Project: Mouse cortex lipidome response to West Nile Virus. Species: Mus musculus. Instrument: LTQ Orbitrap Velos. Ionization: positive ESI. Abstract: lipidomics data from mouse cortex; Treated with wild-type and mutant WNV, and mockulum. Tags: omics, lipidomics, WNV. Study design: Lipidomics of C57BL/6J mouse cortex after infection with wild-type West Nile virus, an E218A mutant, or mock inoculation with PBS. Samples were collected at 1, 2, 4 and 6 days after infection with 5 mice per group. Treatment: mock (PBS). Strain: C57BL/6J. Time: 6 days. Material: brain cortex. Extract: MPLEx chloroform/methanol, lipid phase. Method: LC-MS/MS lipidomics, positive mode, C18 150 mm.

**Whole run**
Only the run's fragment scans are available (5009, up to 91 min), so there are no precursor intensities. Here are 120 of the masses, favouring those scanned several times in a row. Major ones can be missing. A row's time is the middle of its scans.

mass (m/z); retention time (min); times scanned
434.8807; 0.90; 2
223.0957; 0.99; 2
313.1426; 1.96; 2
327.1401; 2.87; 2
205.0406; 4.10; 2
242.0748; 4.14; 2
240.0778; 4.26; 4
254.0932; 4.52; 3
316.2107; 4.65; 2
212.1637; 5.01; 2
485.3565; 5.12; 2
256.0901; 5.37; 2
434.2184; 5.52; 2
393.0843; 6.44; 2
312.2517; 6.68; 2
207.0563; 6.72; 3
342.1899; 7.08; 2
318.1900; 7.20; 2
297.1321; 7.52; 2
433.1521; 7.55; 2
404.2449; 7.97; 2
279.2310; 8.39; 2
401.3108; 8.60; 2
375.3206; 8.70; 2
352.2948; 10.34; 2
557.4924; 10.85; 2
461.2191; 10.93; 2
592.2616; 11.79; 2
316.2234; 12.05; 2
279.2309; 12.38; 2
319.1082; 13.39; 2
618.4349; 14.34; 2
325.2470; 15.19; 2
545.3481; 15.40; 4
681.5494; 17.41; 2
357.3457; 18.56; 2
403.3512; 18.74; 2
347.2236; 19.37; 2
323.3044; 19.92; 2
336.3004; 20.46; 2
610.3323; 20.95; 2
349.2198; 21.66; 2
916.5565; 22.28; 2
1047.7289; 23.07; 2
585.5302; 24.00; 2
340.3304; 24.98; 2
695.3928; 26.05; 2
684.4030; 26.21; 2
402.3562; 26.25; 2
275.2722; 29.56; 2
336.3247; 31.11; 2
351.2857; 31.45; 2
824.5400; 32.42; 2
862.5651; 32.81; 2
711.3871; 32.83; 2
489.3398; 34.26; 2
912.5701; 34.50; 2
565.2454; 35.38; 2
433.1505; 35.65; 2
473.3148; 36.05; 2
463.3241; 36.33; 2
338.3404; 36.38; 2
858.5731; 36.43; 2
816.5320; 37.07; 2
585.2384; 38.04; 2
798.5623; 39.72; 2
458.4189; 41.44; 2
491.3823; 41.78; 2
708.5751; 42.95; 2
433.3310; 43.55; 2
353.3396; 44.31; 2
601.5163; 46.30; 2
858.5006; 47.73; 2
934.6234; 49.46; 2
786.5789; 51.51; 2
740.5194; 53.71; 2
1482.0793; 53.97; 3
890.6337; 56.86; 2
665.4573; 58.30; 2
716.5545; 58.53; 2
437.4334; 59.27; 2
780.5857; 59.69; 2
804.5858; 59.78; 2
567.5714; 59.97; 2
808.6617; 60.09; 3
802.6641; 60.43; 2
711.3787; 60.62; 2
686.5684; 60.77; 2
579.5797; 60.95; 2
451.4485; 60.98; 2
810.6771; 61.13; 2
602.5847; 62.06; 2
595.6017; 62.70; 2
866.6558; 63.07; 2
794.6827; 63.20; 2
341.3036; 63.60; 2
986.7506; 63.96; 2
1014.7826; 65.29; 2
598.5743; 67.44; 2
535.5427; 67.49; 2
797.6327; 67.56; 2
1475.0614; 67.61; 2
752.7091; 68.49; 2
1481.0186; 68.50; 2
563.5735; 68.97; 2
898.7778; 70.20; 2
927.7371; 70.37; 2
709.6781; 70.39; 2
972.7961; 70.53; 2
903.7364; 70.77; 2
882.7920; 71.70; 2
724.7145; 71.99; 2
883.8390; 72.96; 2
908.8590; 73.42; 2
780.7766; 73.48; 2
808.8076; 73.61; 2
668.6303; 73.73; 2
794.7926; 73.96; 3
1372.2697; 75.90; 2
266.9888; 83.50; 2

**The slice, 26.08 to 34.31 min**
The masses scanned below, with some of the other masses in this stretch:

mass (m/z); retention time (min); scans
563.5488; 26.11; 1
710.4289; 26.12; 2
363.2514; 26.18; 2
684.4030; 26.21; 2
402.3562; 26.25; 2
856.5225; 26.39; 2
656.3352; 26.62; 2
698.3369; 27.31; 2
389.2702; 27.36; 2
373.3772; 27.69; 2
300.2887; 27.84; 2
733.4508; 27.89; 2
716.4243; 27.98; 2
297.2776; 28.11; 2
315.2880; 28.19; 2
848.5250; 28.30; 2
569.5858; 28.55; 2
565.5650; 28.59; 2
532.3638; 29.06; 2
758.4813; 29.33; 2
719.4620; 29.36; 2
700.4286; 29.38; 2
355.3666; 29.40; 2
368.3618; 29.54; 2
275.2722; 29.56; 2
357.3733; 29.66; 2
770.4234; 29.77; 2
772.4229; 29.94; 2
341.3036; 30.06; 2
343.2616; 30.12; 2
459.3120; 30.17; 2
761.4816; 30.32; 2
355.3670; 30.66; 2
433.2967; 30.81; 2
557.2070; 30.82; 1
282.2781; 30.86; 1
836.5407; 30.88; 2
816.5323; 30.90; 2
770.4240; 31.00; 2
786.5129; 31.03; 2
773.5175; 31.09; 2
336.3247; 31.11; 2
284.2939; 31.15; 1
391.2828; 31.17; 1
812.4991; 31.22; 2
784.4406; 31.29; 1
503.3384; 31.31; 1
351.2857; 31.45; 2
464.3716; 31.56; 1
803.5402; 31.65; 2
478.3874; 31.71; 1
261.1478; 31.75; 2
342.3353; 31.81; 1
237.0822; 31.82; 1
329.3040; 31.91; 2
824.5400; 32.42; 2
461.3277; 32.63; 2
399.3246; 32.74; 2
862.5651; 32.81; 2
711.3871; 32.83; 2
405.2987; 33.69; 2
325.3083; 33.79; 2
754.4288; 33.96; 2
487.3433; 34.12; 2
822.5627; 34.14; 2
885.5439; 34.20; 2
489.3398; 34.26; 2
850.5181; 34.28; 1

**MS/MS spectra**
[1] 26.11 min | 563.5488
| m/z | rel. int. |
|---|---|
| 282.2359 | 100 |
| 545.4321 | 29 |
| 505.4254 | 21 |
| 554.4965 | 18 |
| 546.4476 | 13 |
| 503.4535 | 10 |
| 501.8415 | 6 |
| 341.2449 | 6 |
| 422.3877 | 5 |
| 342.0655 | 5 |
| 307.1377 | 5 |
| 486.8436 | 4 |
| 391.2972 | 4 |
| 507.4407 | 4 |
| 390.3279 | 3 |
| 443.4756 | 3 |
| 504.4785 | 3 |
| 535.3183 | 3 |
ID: Tentative composition C36H71N2O2+. This ion alone may not settle the call.

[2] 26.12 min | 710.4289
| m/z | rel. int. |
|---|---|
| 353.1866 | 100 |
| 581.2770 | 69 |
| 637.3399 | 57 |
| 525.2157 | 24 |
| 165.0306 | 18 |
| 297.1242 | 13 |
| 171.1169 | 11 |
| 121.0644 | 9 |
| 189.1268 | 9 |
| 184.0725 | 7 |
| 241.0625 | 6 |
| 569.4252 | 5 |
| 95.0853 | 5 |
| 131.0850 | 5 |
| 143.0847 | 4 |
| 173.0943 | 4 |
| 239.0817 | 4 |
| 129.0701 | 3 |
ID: Fragments with one fitting formula: 171.1169 C13H15+, 121.0644 C8H9O+. No confident formula. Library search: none.

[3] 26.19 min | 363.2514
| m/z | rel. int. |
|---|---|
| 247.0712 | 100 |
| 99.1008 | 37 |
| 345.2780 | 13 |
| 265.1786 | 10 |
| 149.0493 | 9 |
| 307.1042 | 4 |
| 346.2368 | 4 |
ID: Tentative composition C22H35O4+. A better scan would help confirm this. Much of the strong signal is not assigned to this ion.

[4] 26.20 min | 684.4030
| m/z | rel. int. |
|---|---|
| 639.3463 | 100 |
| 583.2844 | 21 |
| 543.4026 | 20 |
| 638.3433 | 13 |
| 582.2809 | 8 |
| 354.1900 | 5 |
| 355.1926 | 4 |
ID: Losses from the precursor: C2H7N to 639.3463. Tentative formulas, best first: C34H58N3O11+ 0.10. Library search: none.

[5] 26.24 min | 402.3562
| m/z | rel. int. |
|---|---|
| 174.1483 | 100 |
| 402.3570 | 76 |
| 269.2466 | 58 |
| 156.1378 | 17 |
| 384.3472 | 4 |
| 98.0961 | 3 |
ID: Ion C23H48NO4+, likely [M+H]+ of C23H47NO4; structure open. (p = 0.98).
Peaks:
- 156.1378: C9H18NO+
- 174.1483: C9H20NO2+
- 269.2466: C17H33O2+
- 402.3570: precursor

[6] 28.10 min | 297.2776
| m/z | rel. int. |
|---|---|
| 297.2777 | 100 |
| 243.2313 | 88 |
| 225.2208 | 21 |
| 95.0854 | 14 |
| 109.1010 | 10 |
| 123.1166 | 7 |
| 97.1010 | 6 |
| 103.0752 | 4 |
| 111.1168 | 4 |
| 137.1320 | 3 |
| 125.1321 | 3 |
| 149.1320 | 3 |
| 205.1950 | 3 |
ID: Tentative composition C19H37O2+. (p = 0.81).
Peaks:
- 95.0854: C7H11+
- 97.1010: C7H13+
- 103.0752: C5H11O2+
- 109.1010: C8H13+
- 111.1168: C8H15+
- 123.1166: C9H15+
- 225.2208: C15H29O+
- 243.2313: C15H31O2+
- 297.2777: precursor
Chance of each structure for C19H36O2 [M+H]+:
- 0.27 cyclobutyl pentadecanoate, CCCCCCCCCCCCCCC(=O)OC1CCC1
- 0.73 other

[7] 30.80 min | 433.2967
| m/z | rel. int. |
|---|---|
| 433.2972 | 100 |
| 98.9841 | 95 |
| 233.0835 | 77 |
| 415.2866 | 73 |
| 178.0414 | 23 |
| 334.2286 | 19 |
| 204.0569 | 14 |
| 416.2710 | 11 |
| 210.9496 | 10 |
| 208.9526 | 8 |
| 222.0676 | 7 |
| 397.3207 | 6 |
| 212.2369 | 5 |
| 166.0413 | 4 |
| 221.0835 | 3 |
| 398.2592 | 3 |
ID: Losses from the precursor: NH3 to 416.2710, H2O to 415.2866. No confident formula. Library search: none.

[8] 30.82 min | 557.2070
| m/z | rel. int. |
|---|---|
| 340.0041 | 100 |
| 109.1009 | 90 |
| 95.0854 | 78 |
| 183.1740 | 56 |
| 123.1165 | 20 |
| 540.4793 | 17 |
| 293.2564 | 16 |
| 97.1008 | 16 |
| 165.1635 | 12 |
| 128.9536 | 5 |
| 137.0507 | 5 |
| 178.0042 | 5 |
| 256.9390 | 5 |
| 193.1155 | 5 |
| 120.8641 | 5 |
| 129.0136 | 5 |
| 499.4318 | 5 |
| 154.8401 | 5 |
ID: Fragments with one fitting formula: 165.1635 C12H21+, 123.1165 C9H15+, 109.1009 C8H13+, 97.1008 C7H13+, 95.0854 C7H11+. No confident formula. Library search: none.

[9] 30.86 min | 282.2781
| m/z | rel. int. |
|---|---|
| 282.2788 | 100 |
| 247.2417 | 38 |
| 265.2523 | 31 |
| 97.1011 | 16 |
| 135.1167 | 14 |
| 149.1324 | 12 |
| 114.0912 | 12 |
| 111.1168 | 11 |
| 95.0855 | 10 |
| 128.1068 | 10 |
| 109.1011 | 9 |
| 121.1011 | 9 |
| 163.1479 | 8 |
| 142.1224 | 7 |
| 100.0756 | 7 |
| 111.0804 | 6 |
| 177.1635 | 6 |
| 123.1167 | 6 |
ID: Tentatively the lipid FA 18:1 amide (C18H35NO, [M+H]+). (p = 0.50).
Peaks:
- 95.0855: C7H11+
- 97.1011: C7H13+
- 100.0756: C5H10NO+
- 109.1011: C8H13+
- 111.0804: C7H11O+
- 111.1168: C8H15+
- 114.0912: C6H12NO+
- 121.1011: C9H13+
- 123.1167: C9H15+
- 128.1068: C7H14NO+
- 135.1167: C10H15+
- 142.1224: C8H16NO+
- 149.1324: C11H17+
- 247.2417: C18H31+
- 265.2523: C18H33O+
- 282.2788: precursor

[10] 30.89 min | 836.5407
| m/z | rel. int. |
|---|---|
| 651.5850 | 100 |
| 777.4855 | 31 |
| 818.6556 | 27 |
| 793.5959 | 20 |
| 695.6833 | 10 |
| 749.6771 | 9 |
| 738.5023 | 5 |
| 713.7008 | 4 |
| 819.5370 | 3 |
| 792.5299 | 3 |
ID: Likely the lipid PS 40:6 (C46H78NO10P, [M+H]+). A better scan would help confirm this. (p = 0.87).
Peaks:
- 738.5023: C41H73NO8P+

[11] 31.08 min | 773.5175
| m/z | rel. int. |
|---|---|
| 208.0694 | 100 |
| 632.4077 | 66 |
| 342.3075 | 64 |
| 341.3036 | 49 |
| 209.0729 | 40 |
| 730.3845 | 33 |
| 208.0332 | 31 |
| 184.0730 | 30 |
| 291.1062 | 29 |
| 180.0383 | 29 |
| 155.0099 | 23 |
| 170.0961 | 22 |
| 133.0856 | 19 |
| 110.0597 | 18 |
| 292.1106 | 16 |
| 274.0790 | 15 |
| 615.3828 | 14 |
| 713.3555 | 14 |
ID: Fragments with one fitting formula: 170.0961 C12H12N+, 133.0856 C6H13O3+, 110.0597 C6H8NO+. No confident formula. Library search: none.

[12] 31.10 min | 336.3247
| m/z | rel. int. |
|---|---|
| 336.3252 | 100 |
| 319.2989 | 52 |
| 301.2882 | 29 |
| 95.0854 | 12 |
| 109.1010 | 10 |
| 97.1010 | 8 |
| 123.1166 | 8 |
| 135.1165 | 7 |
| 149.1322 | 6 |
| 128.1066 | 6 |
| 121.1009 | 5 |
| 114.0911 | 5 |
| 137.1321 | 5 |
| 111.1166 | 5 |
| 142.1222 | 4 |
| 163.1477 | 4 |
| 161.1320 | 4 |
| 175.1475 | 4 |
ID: The ion is C22H42NO+. (p = 0.99).
Peaks:
- 95.0854: C7H11+
- 97.1010: C7H13+
- 109.1010: C8H13+
- 111.1166: C8H15+
- 114.0911: C6H12NO+
- 121.1009: C9H13+
- 123.1166: C9H15+
- 128.1066: C7H14NO+
- 135.1165: C10H15+
- 137.1321: C10H17+
- 142.1222: C8H16NO+
- 149.1322: C11H17+
- 161.1320: C12H17+
- 163.1477: C12H19+
- 175.1475: C13H19+
- 301.2882: C22H37+
- 319.2989: C22H39O+
- 336.3252: precursor

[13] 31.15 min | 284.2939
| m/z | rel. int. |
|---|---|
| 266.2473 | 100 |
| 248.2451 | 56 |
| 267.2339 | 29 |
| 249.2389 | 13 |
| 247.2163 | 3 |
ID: Tentative composition C18H38NO+. Much of the strong signal is not assigned to this ion.

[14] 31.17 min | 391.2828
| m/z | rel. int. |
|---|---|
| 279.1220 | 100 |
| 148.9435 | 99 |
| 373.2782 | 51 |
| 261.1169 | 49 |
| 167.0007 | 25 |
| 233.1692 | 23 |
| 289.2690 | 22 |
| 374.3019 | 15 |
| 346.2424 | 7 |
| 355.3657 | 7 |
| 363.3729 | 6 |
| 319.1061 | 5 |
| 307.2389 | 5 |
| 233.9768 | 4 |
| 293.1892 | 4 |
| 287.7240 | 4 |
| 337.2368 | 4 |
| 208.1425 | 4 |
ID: Tentative composition C24H39O4+. Much of the strong signal is not assigned to this ion.

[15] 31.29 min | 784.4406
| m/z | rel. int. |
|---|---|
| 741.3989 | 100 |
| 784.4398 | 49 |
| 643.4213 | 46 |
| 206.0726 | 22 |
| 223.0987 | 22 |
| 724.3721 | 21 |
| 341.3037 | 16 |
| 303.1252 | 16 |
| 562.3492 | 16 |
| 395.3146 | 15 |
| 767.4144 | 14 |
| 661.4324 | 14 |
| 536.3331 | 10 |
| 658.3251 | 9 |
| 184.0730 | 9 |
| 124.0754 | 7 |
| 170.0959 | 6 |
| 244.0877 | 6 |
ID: Losses from the precursor: NH3 to 767.4144. Fragments with one fitting formula: 170.0959 C12H12N+, 124.0754 C7H10NO+. No confident formula. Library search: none.

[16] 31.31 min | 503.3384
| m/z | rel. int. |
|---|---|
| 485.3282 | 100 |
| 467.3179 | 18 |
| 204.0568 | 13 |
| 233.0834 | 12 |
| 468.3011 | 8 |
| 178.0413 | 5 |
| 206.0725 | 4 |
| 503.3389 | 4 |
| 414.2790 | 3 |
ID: Losses from the precursor: H2O to 485.3282, 2 H2O to 467.3179. Tentative formulas, best first: C30H48ClN2O2+ 0.09. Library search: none.

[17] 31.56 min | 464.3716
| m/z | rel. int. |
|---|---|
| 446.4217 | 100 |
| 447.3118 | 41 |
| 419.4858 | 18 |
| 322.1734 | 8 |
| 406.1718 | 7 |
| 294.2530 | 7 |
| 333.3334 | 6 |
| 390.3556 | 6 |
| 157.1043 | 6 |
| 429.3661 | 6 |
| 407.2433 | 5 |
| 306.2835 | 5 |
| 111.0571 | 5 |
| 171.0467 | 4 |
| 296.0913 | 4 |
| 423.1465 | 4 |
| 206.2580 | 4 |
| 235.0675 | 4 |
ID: Tentative composition C28H50NO4+.

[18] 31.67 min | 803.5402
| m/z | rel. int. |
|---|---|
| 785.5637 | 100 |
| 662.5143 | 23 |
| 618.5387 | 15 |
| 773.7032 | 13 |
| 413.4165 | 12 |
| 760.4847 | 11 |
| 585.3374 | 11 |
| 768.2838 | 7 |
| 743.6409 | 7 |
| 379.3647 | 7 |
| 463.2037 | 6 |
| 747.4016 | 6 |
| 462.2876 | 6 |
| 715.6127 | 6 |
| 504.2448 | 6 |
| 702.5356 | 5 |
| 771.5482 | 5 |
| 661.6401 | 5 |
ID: Tentative composition C48H76NaO8+. A better scan would help confirm this.

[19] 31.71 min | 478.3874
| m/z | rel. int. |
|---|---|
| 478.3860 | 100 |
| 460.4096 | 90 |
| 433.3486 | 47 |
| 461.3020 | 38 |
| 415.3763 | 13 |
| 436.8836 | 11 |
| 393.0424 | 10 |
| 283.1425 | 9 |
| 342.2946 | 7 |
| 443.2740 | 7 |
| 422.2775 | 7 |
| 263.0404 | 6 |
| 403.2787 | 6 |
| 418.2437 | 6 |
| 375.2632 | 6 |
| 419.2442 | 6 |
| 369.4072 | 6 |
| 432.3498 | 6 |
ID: Tentative composition C29H52NO4+. A better scan would help confirm this. Much of the strong signal is not assigned to this ion.

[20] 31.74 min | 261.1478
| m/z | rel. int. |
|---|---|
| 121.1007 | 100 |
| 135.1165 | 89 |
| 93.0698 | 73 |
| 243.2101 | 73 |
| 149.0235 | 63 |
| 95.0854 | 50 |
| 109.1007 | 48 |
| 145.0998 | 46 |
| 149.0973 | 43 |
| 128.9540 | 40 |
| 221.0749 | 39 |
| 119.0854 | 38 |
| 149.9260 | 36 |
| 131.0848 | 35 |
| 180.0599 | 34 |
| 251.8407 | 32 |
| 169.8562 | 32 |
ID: Tentative composition C16H21O3+. (p = 0.74).
Peaks:
- 93.0698: C7H9+
- 95.0854: C7H11+
- 109.1007: C8H13+
- 119.0854: C9H11+
- 121.1007: C9H13+
- 131.0848: C10H11+
- 135.1165: C10H15+
- 149.0235: C8H5O3+
Chance of each structure for C16H20O3 [M+H]+:
- 0.10 Conidione, CC1=CC2C(CC1)C(C)(C)OC21CC(=O)C=CC1=O
- 0.04 3-(2,2-dimethyl-1-adamantyl)furan-2,5-dione, CC1(C)C2CC3CC(C2)CC1(C1=CC(=O)OC1=O)C3
- 0.86 other

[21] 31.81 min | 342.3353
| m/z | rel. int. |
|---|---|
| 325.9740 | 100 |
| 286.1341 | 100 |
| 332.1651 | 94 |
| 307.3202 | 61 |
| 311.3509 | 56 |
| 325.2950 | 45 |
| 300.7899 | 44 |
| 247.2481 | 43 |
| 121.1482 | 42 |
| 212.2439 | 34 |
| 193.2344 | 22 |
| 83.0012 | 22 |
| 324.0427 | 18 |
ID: The ion is C21H44NO2+. A better scan would help confirm this.

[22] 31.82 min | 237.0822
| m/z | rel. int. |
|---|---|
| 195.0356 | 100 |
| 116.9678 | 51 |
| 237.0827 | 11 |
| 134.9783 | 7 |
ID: Reads as inorganic or metal-containing ion. (p = 0.93)

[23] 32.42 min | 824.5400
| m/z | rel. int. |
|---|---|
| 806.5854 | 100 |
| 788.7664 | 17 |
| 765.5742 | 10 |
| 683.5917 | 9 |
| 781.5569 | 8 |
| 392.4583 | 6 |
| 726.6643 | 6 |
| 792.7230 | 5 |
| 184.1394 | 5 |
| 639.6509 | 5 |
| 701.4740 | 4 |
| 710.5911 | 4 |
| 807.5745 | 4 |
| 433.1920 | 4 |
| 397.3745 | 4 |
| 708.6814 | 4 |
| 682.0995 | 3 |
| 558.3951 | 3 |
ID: The ion is C45H79NO10P+. A better scan would help confirm this. Much of the strong signal is not assigned to this ion.

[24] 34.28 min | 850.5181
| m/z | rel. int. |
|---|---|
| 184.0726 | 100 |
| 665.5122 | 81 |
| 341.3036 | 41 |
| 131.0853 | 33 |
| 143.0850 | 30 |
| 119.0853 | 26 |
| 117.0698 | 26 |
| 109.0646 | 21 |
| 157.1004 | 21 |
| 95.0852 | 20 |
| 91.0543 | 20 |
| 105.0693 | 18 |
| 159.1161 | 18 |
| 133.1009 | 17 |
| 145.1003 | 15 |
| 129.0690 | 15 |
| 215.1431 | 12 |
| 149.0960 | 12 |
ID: Lipid PS 40:7;O (C46H76NO11P, [M+H]+); chains and positions are not fixed. (p = 0.91).
Peaks:
- 91.0543: C7H7+
- 95.0852: C7H11+
- 105.0693: C8H9+
- 109.0646: C7H9O+
- 117.0698: C9H9+
- 119.0853: C9H11+
- 129.0690: C10H9+
- 131.0853: C10H11+
- 133.1009: C10H13+
- 143.0850: C11H11+
- 145.1003: C11H13+
- 149.0960: C10H13O+
- 157.1004: C12H13+
- 159.1161: C12H15+
- 184.0726: C5H15NO4P+
- 215.1431: C15H19O+
- 341.3036: C21H41O3+

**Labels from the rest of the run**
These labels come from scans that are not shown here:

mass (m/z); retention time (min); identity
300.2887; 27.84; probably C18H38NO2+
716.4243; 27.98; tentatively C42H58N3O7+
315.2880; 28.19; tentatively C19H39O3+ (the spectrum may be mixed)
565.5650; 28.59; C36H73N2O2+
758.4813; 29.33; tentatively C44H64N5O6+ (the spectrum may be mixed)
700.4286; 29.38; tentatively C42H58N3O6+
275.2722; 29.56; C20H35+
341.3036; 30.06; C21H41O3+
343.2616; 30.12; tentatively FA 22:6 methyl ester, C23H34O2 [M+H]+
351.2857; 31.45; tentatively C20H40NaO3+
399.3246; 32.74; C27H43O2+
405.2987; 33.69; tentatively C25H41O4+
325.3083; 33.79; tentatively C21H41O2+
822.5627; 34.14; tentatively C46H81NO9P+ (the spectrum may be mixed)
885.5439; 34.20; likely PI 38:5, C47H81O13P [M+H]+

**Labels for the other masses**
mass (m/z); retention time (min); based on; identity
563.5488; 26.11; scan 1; tentatively C36H71N2O2+
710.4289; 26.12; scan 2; unlabelled
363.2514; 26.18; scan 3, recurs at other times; tentatively C22H35O4+ (the spectrum may be mixed) (perhaps background, or a peak's tail)
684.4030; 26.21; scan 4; unlabelled
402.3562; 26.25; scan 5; probably C23H47NO4 [M+H]+
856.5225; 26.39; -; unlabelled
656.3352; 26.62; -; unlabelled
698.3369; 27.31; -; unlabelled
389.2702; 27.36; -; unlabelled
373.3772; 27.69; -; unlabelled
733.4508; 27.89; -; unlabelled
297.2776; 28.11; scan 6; tentatively C19H37O2+
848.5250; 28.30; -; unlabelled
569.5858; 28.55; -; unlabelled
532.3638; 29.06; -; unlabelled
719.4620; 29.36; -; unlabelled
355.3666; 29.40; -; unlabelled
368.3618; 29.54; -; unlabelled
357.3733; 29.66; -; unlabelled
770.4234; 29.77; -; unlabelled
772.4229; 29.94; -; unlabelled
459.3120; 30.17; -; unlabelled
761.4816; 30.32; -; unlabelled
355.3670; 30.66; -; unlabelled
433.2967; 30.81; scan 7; unlabelled
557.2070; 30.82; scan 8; unlabelled
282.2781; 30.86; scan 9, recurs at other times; tentatively FA 18:1 amide, C18H35NO [M+H]+, usually a lab contaminant (perhaps background, or a peak's tail)
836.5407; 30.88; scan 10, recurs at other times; likely PS 40:6, C46H78NO10P [M+H]+ (perhaps background, or a peak's tail)
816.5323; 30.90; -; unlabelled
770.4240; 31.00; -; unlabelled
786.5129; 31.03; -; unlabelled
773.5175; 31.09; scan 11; unlabelled
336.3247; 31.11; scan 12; C22H42NO+
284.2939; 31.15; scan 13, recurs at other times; tentatively C18H38NO+ (the spectrum may be mixed) (perhaps background, or a peak's tail)
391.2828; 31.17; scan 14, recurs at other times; tentatively C24H39O4+ (the spectrum may be mixed) (perhaps background, or a peak's tail)
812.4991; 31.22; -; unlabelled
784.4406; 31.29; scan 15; unlabelled
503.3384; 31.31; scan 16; unlabelled
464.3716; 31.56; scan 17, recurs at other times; tentatively C28H50NO4+ (perhaps background, or a peak's tail)
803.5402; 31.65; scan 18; tentatively C48H76NaO8+
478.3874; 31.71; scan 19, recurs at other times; tentatively C29H52NO4+ (the spectrum may be mixed) (perhaps background, or a peak's tail)
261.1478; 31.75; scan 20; tentatively C16H21O3+
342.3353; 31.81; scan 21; probably C21H44NO2+
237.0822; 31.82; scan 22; probably an inorganic or metal-containing ion
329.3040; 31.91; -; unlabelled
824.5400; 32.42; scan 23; probably C45H79NO10P+ (the spectrum may be mixed)
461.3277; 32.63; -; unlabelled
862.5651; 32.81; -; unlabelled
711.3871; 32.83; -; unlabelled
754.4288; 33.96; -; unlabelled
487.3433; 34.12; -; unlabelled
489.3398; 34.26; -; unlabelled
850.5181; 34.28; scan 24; PS 40:7;O, C46H76NO11P [M+H]+